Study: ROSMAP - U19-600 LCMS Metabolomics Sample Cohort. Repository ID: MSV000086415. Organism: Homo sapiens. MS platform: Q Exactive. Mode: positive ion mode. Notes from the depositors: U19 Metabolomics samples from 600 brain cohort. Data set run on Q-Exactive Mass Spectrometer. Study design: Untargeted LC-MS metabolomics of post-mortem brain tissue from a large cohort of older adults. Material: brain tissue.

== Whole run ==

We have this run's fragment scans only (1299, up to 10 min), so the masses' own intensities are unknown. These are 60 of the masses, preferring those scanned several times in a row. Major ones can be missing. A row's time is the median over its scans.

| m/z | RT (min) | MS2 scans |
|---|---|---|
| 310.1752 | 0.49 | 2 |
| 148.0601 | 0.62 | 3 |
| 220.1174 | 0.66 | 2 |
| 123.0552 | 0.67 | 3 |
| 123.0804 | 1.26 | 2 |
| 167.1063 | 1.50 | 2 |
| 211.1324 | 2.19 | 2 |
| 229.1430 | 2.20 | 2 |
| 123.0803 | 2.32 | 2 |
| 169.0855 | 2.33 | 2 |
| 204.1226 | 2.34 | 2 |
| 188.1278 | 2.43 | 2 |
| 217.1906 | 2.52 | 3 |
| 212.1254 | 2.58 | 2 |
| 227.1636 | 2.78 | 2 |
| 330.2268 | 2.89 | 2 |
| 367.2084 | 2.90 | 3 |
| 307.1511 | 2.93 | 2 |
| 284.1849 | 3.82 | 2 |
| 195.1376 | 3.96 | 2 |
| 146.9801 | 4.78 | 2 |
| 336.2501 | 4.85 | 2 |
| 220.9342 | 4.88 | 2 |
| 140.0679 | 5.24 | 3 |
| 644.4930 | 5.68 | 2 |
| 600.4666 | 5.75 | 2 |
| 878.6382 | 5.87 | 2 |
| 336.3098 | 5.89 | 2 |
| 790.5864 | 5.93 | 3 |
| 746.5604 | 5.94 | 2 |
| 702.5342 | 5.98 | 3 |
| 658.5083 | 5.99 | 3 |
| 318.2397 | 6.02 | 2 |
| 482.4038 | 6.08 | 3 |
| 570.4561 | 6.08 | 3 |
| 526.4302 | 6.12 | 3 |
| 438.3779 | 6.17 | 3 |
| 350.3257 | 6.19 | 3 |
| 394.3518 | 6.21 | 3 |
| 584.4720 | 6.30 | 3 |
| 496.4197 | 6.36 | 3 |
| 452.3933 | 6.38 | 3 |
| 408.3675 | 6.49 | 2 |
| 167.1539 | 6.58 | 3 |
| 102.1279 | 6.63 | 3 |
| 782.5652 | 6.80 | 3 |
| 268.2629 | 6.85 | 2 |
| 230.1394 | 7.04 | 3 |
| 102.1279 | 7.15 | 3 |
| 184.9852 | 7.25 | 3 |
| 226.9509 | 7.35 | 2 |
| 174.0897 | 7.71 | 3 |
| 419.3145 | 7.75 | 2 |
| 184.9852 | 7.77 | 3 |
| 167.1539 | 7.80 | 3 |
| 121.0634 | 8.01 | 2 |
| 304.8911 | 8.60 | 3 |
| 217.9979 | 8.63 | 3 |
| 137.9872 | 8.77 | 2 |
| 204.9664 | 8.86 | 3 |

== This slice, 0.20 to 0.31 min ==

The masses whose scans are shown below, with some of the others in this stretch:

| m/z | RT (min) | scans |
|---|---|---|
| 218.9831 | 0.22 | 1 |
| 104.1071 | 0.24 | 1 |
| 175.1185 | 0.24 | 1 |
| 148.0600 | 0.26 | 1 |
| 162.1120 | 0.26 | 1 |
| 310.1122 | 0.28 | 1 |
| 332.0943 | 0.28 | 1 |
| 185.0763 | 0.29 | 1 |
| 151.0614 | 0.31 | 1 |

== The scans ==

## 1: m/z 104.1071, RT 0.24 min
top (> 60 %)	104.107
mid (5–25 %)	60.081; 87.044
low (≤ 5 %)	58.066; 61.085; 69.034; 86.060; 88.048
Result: Choline, C[N+](C)(C)CCO; C5H14NO, [M]+. No standard was run. Estimated probability 0.95. Likely class: Organonitrogen compounds.
Candidates for C5H14NO [M]+, with the chance of each: Choline, C[N+](C)(C)CCO, p=95%; none of these, p=5%
Fragment ions: 104.107 C5H14NO+ (precursor); 60.081 C3H10N+ protonated trimethylamine; 58.066 C3H8N+ dimethyliminium

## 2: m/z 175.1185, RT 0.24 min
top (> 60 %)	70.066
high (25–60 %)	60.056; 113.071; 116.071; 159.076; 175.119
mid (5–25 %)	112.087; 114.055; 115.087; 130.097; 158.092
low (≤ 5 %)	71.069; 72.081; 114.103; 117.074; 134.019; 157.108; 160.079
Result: Arginine, NC(N)=NCCCC(N)C(=O)O; C6H14N4O2, [M+H]+. No standard was run. Estimated probability 0.93. Likely class: Carboxylic acids and derivatives.
Candidates for C6H14N4O2 [M+H]+, with the chance of each: Arginine, NC(N)=NCCCC(N)C(=O)O, p=93%; none of these, p=7%
Fragment ions: 175.119 C6H15N4O2+ (precursor); 158.092 C6H12N3O2+ (loss of NH3); 130.097 C5H12N3O+ (loss of CH3NO); 116.071 C5H10NO2+ (loss of CH5N3); 115.087 C5H11N2O+ (loss of CH4N2O); 114.055 C5H8NO2+ (loss of CH7N3); 113.071 C5H9N2O+ (loss of CH6N2O); 112.087 C5H10N3+ (loss of CH5NO2); 72.081 C4H10N+; 70.066 C4H8N+

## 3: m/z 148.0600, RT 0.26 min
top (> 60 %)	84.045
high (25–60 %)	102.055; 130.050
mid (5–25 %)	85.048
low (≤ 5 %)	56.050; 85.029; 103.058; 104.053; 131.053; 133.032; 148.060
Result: [M+H]+ of glutamic acid (C5H9NO4); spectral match. NC(CCC(=O)O)C(=O)O. (Carboxylic acids and derivatives).
Fragment ions: 148.060 C5H10NO4+ (precursor); 130.050 C5H8NO3+ (loss of H2O); 102.055 C4H8NO2+ (loss of CH2O2); 85.029 C4H5O2+ (loss of CH5NO2); 84.045 C4H6NO+ (loss of CH2O2 + H2O); 56.050 C3H6N+ (loss of C2H4O4)

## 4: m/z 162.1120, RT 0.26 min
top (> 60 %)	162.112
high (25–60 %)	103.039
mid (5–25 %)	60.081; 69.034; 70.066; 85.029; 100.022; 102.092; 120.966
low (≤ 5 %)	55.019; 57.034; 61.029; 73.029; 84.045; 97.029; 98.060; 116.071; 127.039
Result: The ion is C7H16NO3+. Estimated probability 1.00.
Fragment ions: 162.112 C7H16NO3+ (precursor); 116.071 C5H10NO2+ (loss of C2H6O); 103.039 C4H7O3+ (loss of C3H9N); 102.092 C5H12NO+ (loss of C2H4O2); 98.060 C5H8NO+; 85.029 C4H5O2+; 84.045 C4H6NO+; 73.029 C3H5O2+ (loss of C4H11NO); 70.066 C4H8N+ (loss of C3H8O3); 69.034 C4H5O+; 61.029 C2H5O2+; 60.081 C3H10N+; 57.034 C3H5O+; 55.019 C3H3O+

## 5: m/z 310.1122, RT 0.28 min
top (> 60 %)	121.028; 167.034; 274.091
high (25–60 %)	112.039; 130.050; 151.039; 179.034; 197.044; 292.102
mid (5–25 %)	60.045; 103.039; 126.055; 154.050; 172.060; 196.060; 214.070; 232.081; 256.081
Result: Level 2: N-acetylneuraminate | C11H19NO9 | [M+H]+ | CC(O)=NC1C(O)CC(O)(C(=O)O)OC1C(O)C(O)CO Alternative with the same formula: Aceneuramic acid (CC(=O)NC(C(O)CC(=O)C(=O)O)C(O)C(O)C(O)CO). Class: Organooxygen compounds.
Fragment ions: 292.102 C11H18NO8+ (loss of H2O); 274.091 C11H16NO7+ (loss of 2 H2O); 256.081 C11H14NO6+ (loss of 3 H2O); 232.081 C9H14NO6+ (loss of C2H6O3); 214.070 C9H12NO5+; 197.044 C9H9O5+; 196.060 C9H10NO4+; 179.034 C9H7O4+; 172.060 C7H10NO4+; 167.034 C8H7O4+; 154.050 C7H8NO3+; 151.039 C8H7O3+; 130.050 C5H8NO3+; 126.055 C6H8NO2+; 121.028 C7H5O2+; 112.039 C5H6NO2+; 103.039 C4H7O3+; 60.045 C2H6NO+

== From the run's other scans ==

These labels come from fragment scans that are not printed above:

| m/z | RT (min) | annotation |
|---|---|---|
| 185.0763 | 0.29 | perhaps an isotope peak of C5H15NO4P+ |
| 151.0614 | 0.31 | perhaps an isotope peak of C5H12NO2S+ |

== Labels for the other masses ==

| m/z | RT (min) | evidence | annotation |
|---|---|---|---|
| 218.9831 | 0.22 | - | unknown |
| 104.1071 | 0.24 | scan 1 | Choline, C5H14NO [M]+ |
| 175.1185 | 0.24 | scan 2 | Arginine, C6H14N4O2 [M+H]+ |
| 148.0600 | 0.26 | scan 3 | putatively glutamic acid, C5H9NO4 [M+H]+ |
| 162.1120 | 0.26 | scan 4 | C7H16NO3+ |
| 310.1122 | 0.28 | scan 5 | putatively N-acetylneuraminate or an isomer, C11H19NO9 [M+H]+ |
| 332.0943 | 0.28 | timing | probably [M+Na]+ of the molecule that gives 310.1122 (putatively N-acetylneuraminate or an isomer) |

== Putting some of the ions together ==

- At 0.28 min, 2 masses probably come from one molecule, putatively N-acetylneuraminate or an isomer (C11H19NO9): 310.1122 [M+H]+ and 332.0943 [M+Na]+.